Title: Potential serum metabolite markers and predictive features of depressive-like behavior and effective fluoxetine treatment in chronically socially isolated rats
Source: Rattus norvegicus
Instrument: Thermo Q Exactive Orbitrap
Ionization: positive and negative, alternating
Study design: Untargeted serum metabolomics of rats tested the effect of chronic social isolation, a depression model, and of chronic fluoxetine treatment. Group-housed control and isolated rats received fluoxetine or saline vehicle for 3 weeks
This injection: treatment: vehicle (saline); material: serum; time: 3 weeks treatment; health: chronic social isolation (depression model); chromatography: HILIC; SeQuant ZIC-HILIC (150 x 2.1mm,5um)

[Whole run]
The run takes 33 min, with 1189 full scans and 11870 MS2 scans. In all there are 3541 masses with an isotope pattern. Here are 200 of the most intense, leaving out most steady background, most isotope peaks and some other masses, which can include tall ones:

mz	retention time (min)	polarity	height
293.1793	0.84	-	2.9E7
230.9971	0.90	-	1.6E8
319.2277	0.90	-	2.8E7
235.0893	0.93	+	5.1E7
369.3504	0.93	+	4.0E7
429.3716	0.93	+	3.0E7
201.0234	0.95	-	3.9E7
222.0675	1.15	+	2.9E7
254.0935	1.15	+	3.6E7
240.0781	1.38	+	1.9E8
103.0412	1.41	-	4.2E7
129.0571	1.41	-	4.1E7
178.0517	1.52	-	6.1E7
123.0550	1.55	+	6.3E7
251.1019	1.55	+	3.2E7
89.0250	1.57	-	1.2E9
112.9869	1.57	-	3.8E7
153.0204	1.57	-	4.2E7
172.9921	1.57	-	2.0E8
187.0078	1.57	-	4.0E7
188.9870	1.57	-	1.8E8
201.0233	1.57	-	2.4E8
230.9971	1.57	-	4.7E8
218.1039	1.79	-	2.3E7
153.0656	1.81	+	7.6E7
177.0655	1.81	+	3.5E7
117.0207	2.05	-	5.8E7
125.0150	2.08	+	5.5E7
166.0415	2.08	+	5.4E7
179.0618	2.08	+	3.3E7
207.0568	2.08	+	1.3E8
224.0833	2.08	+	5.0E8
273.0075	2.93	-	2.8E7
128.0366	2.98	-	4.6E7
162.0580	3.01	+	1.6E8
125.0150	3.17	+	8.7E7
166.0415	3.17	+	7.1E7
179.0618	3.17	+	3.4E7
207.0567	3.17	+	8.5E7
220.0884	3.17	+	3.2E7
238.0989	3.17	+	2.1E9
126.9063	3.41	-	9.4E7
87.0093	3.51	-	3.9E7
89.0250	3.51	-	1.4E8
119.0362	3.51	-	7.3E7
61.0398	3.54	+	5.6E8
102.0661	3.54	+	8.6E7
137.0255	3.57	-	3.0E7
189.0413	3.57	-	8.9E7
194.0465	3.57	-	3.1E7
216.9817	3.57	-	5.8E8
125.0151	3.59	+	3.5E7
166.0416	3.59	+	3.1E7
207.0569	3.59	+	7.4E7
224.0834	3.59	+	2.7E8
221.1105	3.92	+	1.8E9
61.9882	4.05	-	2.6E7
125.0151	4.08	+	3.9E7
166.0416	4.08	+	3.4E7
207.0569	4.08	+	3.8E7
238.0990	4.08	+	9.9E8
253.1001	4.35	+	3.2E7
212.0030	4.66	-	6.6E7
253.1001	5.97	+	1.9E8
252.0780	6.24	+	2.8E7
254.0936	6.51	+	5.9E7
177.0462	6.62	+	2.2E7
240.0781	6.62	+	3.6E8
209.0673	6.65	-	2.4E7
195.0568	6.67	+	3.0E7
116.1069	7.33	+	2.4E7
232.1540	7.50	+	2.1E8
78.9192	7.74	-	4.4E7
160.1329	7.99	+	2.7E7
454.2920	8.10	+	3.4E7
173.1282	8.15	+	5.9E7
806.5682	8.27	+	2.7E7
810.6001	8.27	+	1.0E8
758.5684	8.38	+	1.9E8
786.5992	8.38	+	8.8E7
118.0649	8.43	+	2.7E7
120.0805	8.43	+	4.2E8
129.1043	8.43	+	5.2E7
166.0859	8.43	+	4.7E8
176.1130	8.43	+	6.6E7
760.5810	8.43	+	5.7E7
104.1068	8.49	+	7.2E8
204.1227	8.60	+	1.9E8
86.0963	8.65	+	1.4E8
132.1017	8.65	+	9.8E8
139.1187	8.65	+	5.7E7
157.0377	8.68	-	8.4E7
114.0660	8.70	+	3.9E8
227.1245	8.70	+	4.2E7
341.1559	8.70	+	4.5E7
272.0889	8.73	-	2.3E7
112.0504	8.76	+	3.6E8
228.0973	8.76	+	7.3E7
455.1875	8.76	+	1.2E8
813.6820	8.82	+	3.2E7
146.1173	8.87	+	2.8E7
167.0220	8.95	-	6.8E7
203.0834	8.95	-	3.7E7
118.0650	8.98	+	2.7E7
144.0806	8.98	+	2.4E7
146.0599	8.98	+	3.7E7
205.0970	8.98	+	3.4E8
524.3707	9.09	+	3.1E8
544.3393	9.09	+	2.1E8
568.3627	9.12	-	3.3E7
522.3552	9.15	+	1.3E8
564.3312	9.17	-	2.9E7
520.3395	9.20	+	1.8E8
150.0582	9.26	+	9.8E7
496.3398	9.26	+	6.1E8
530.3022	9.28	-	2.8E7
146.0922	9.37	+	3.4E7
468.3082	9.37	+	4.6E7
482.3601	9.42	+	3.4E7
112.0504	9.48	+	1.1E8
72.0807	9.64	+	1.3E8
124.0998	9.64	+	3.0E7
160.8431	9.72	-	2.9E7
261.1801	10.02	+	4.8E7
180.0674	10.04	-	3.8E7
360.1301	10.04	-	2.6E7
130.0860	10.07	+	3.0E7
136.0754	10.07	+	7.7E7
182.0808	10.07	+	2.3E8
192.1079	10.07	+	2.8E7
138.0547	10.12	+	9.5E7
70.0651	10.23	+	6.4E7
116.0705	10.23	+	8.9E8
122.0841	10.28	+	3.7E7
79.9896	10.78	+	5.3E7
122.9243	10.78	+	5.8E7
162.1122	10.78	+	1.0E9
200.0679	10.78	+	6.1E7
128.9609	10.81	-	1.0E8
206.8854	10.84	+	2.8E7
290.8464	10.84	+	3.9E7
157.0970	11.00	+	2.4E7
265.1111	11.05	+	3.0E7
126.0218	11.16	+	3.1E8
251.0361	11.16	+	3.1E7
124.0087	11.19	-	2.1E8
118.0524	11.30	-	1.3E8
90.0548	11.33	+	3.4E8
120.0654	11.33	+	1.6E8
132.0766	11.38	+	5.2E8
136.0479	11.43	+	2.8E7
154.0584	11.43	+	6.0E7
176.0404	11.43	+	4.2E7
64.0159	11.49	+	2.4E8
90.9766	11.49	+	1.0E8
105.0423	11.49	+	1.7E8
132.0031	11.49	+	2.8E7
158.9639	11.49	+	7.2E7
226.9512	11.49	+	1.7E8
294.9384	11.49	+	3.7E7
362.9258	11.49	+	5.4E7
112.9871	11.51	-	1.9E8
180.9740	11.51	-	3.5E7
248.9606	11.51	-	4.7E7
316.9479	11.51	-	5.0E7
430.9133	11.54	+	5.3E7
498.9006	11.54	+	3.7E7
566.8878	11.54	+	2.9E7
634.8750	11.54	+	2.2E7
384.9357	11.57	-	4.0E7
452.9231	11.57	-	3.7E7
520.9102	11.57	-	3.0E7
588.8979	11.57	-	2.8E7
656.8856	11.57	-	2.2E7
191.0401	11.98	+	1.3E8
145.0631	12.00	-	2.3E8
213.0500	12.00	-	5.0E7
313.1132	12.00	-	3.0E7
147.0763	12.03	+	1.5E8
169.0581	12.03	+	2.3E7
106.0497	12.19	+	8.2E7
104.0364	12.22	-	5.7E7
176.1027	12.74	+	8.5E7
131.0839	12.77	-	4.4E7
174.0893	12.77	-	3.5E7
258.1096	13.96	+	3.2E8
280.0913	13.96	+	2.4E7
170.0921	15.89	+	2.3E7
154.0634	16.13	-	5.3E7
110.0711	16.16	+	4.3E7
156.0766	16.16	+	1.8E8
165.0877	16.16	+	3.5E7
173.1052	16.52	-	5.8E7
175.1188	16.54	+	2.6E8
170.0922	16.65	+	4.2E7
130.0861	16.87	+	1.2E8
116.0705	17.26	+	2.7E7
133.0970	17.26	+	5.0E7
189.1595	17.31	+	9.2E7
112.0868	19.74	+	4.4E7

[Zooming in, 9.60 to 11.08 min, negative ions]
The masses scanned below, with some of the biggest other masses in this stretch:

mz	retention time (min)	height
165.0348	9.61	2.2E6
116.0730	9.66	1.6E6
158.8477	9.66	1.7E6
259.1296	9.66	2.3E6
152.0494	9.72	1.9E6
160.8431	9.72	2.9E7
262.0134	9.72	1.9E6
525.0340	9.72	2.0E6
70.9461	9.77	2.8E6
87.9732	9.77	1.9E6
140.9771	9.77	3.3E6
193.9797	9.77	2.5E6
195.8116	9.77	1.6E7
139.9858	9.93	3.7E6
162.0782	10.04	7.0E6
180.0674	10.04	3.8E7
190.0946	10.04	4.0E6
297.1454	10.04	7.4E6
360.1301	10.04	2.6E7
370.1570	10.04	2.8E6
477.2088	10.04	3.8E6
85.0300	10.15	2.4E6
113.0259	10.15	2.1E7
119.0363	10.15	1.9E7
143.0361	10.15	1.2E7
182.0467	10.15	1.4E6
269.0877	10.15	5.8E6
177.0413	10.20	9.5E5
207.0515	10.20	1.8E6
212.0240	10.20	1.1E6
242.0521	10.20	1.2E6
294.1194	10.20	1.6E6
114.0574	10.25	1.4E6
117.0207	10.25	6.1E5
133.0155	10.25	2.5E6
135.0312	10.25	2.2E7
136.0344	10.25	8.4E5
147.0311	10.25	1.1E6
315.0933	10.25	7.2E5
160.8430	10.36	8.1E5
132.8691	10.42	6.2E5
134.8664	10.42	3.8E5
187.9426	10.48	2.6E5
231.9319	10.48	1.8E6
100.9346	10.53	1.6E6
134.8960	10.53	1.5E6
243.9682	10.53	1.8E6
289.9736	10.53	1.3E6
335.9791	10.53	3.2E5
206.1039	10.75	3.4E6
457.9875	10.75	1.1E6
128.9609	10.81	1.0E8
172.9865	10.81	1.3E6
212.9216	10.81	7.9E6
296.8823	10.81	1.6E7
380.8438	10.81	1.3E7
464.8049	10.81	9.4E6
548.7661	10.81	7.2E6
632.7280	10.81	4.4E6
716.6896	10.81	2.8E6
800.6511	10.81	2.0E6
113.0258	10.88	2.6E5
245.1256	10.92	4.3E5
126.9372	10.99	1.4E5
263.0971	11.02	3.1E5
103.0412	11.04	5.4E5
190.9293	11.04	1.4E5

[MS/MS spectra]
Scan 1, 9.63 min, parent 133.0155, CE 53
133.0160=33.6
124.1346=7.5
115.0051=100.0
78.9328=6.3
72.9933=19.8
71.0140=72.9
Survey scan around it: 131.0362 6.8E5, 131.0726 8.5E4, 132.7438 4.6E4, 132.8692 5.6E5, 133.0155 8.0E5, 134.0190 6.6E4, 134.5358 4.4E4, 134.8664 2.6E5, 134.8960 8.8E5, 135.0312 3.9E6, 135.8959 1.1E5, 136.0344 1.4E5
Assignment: Losses from the precursor: H2O to 115.0051.

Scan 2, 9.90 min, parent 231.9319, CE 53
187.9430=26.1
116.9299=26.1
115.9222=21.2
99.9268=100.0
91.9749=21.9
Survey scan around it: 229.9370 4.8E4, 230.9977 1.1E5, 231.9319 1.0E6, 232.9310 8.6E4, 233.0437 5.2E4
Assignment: Reads as inorganic or metal-containing ion. Estimated probability 0.65.

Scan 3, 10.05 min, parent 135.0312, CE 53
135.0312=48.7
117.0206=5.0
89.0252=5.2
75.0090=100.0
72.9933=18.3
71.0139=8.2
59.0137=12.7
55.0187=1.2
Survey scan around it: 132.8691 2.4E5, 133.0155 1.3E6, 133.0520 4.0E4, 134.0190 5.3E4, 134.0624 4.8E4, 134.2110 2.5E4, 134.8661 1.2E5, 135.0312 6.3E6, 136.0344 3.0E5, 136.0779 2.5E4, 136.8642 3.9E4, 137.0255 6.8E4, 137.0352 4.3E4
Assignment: Unassigned.

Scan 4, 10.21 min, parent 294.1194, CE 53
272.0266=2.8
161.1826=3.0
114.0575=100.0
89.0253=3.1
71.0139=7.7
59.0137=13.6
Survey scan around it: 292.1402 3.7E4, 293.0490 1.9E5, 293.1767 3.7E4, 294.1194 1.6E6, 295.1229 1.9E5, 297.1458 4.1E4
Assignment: Ion formula probably C11H20NO8-. This scan alone may not settle the call.

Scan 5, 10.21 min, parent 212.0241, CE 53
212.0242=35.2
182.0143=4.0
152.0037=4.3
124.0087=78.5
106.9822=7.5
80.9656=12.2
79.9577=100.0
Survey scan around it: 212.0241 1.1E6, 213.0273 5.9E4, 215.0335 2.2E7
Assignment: Reads as calcium adduct ion (CaC7H10NO4-). Estimated probability 0.61.

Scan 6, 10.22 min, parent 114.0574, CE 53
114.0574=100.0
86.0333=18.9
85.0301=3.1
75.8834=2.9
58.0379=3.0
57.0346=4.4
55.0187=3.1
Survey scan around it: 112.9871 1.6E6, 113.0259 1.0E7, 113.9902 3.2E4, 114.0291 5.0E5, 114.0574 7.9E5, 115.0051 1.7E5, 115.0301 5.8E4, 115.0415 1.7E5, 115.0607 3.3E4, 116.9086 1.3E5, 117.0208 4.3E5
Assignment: Unknown.

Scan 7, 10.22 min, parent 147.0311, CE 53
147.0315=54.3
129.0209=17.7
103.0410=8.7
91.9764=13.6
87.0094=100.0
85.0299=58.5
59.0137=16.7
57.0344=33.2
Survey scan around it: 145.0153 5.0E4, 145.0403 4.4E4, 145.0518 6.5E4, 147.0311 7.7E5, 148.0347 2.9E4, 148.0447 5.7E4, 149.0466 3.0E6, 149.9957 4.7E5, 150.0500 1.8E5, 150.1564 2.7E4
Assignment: The ion is C5H7O5-. Estimated probability 0.92.
Peaks:
  57.0344 = C3H5O- (loss of C2H2O4)
  59.0137 = C2H3O2- (loss of C3H4O3)
  85.0299 = C4H5O2- (loss of CH2O3)
  87.0094 = C3H3O3- (loss of C2H4O2)
  103.0410 = C4H7O3- (loss of CO2)
  147.0315 = C5H7O5- precursor

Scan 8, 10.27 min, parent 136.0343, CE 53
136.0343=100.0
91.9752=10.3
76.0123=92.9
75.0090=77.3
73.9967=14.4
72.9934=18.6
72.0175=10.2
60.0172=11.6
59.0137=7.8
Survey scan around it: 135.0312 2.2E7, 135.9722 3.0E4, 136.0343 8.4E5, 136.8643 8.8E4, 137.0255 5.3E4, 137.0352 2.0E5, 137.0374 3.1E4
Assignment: No confident match or formula.

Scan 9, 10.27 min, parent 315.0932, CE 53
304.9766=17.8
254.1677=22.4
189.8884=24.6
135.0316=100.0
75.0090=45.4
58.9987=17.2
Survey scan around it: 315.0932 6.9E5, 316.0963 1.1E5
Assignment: Ion formula probably C10H19O11-. This ion alone may not settle the call. Much of the strong signal is not assigned to this ion.

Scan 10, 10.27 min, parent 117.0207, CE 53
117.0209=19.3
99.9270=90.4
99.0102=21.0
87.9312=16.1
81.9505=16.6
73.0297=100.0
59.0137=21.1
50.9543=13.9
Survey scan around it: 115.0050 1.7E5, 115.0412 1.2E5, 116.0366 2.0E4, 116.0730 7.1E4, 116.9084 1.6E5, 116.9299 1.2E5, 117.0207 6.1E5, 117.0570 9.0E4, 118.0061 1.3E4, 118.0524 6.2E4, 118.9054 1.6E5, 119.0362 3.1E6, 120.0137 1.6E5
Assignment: Losses from the precursor: H2O to 99.0102.

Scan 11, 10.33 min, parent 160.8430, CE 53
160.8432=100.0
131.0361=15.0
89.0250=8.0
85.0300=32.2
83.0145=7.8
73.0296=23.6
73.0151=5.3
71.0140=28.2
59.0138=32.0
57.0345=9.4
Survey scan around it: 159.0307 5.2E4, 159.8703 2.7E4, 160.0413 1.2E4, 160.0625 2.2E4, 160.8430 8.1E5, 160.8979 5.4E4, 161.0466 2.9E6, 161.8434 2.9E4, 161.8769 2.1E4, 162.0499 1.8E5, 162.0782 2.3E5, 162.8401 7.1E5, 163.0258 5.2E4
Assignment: Unknown. The spectrum may be mixed.

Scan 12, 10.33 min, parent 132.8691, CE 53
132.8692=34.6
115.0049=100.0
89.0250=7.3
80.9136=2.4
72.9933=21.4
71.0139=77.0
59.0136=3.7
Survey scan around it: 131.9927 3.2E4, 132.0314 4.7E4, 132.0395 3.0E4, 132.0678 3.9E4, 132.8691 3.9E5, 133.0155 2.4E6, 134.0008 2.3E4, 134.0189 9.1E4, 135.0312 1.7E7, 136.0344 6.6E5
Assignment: No confident match or formula. The spectrum may be mixed.

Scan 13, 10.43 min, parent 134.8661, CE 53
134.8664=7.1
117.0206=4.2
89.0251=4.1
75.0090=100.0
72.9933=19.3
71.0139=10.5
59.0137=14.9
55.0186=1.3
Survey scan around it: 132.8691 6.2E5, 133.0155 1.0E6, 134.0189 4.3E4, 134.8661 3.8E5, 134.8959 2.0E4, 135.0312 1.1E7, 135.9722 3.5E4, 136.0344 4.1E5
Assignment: No annotation. The spectrum may be mixed.

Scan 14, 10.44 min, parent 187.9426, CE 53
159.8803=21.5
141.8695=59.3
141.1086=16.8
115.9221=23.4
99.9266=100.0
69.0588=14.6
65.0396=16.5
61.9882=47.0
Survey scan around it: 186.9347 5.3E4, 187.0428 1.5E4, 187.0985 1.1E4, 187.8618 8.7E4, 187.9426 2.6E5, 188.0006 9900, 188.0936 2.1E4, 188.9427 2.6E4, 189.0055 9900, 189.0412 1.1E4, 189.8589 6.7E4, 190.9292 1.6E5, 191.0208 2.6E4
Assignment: Reads as inorganic or metal-containing ion. Estimated probability 0.80.

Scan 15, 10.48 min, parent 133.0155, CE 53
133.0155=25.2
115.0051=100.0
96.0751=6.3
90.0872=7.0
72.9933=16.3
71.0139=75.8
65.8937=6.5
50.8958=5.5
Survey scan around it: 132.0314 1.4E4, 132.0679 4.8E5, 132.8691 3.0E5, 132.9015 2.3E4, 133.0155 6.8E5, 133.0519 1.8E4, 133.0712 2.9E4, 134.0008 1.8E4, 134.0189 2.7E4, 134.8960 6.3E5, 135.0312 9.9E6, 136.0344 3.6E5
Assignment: Losses from the precursor: H2O to 115.0051.

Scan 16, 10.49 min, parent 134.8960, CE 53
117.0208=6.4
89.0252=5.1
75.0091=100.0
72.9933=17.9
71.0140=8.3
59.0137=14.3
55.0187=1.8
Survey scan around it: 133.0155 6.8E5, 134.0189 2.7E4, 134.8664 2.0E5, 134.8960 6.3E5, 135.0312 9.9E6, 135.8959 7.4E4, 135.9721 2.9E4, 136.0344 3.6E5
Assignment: Unknown. The spectrum may be mixed.

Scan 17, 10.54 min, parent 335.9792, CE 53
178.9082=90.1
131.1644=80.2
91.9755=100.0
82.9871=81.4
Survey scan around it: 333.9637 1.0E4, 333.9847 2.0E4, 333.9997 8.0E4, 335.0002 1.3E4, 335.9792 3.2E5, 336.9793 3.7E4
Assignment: Reads as inorganic or metal-containing ion. Estimated probability 0.65.

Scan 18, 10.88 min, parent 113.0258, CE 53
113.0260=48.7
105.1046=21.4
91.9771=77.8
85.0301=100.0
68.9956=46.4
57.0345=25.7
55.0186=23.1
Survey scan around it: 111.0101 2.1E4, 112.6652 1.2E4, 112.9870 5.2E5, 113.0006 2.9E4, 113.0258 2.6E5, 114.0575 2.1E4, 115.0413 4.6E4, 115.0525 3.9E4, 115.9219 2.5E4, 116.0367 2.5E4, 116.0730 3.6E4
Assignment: Not annotated. The spectrum may be mixed.

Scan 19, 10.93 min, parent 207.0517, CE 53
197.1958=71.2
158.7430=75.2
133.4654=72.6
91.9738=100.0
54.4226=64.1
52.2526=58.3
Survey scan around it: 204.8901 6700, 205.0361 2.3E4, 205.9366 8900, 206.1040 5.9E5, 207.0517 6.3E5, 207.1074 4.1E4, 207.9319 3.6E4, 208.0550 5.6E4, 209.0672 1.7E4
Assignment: Ion formula probably C7H11O7-. This scan alone may not settle the call. Much of the strong signal is not assigned to this ion.

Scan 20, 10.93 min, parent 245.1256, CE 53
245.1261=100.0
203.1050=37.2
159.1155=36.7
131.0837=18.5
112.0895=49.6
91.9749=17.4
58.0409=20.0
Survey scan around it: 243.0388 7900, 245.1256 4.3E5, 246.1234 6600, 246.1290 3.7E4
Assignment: Likely formula C9H18N4O4 ([M-H]-, ion C9H17N4O4-). Estimated probability 0.94. Class: Carboxylic acids and derivatives.
Peaks:
  131.0837 = C5H11N2O2-
  203.1050 = C8H15N2O4- (loss of CH2N2)
  245.1261 = C9H17N4O4- precursor
Ranked candidates for C9H18N4O4 [M-H]-:
  Octopine, CC(NC(CCCNC(=N)N)C(=O)O)C(=O)O 0.25
  CC(O)C(=O)NC(CCCNC(=N)N)C(=O)O (in silico) 0.14
  5-carbamimidamido-2-(2-carboxyethylamino)pentanoic acid, N=C(N)NCCCC(NCCC(=O)O)C(=O)O 0.07
  something else 0.54

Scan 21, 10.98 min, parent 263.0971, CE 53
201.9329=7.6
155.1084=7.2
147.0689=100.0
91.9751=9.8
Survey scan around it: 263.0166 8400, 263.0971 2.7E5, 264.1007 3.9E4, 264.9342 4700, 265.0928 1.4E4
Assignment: Likely formula C12H16N4OS ([M-H]-, ion C12H15N4OS-). This scan alone may not settle the call. Estimated probability 0.91.
Peaks:
  147.0689 = C7H7N4-

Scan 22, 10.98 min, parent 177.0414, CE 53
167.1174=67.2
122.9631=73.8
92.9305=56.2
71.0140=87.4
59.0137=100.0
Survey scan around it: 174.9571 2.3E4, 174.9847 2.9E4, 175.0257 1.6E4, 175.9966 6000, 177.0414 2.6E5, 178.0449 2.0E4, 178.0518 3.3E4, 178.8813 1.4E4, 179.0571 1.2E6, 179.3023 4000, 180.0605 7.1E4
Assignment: Ion formula probably C7H5N4O2-. Much of the strong signal is not assigned to this ion.

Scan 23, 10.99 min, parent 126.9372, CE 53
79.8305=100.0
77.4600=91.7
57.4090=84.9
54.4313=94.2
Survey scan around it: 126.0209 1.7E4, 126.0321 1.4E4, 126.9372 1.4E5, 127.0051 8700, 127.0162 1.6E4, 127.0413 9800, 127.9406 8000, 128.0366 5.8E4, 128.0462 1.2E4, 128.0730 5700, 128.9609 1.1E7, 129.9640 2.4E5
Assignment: Reads as inorganic or metal-containing ion. This scan alone may not settle the call. Estimated probability 0.78.

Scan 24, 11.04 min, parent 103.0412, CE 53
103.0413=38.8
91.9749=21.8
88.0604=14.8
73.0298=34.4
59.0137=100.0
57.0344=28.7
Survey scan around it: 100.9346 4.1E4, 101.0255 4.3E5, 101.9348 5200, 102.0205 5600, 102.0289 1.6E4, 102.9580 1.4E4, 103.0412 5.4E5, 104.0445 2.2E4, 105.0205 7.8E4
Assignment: No confident match or formula.

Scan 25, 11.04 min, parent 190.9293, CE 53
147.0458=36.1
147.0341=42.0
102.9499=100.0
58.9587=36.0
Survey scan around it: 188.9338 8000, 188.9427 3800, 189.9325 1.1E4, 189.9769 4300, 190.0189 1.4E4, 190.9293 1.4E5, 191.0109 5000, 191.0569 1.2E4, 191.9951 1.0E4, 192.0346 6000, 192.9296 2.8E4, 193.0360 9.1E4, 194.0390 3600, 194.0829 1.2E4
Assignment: Reads as inorganic or metal-containing ion. This scan alone may not settle the call. Estimated probability 0.78.

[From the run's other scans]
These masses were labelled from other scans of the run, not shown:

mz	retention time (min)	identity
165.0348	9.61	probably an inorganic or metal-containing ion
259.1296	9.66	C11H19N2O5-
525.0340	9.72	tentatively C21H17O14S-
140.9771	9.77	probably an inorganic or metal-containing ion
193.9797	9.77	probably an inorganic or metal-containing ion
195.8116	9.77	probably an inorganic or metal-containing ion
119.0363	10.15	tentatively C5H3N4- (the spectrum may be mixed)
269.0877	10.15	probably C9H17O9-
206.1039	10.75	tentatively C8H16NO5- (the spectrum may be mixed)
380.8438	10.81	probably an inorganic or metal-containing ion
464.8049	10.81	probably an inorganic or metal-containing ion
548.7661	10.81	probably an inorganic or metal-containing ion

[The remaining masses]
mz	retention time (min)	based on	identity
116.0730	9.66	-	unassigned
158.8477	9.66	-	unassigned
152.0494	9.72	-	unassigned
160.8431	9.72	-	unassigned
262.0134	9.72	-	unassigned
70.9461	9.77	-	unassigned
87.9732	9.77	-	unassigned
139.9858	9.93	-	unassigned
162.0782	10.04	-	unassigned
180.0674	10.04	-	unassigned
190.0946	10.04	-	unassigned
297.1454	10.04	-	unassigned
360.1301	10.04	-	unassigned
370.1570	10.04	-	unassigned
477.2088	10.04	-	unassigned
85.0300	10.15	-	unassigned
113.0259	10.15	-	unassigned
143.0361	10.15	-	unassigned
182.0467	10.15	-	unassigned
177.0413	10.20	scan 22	tentatively C7H5N4O2- (the spectrum may be mixed)
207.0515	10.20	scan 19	tentatively C7H11O7- (the spectrum may be mixed)
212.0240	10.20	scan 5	probably a calcium adduct ion
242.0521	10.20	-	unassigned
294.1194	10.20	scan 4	tentatively C11H20NO8-
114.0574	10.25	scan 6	unassigned
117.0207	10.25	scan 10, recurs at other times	unassigned (perhaps background, or a peak's tail)
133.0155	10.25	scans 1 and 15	unassigned
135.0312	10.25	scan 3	unassigned
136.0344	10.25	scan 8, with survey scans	probably an isotope peak of 135.0312
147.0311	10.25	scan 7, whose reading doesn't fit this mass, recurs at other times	unassigned (perhaps background, or a peak's tail)
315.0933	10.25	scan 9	tentatively C10H19O11- (the spectrum may be mixed)
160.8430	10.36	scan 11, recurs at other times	unassigned (perhaps background, or a peak's tail)
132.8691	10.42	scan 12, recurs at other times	unassigned (perhaps background, or a peak's tail)
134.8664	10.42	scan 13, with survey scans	probably an isotope peak of 132.8691
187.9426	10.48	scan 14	probably an inorganic or metal-containing ion
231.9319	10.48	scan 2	probably an inorganic or metal-containing ion
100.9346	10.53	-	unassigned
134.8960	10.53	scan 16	unassigned
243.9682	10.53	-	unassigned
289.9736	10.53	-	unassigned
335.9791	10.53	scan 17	probably an inorganic or metal-containing ion
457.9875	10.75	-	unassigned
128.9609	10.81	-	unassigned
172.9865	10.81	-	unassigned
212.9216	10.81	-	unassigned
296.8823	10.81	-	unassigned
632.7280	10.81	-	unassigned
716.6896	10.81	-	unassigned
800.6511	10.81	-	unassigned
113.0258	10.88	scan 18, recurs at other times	unassigned (perhaps background, or a peak's tail)
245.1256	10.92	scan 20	probably C9H18N4O4 [M-H]-
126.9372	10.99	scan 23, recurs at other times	probably an inorganic or metal-containing ion (perhaps background, or a peak's tail)
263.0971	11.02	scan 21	probably C12H16N4OS [M-H]-
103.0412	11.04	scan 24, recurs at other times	unassigned (perhaps background, or a peak's tail)
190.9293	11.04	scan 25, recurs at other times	probably an inorganic or metal-containing ion (perhaps background, or a peak's tail)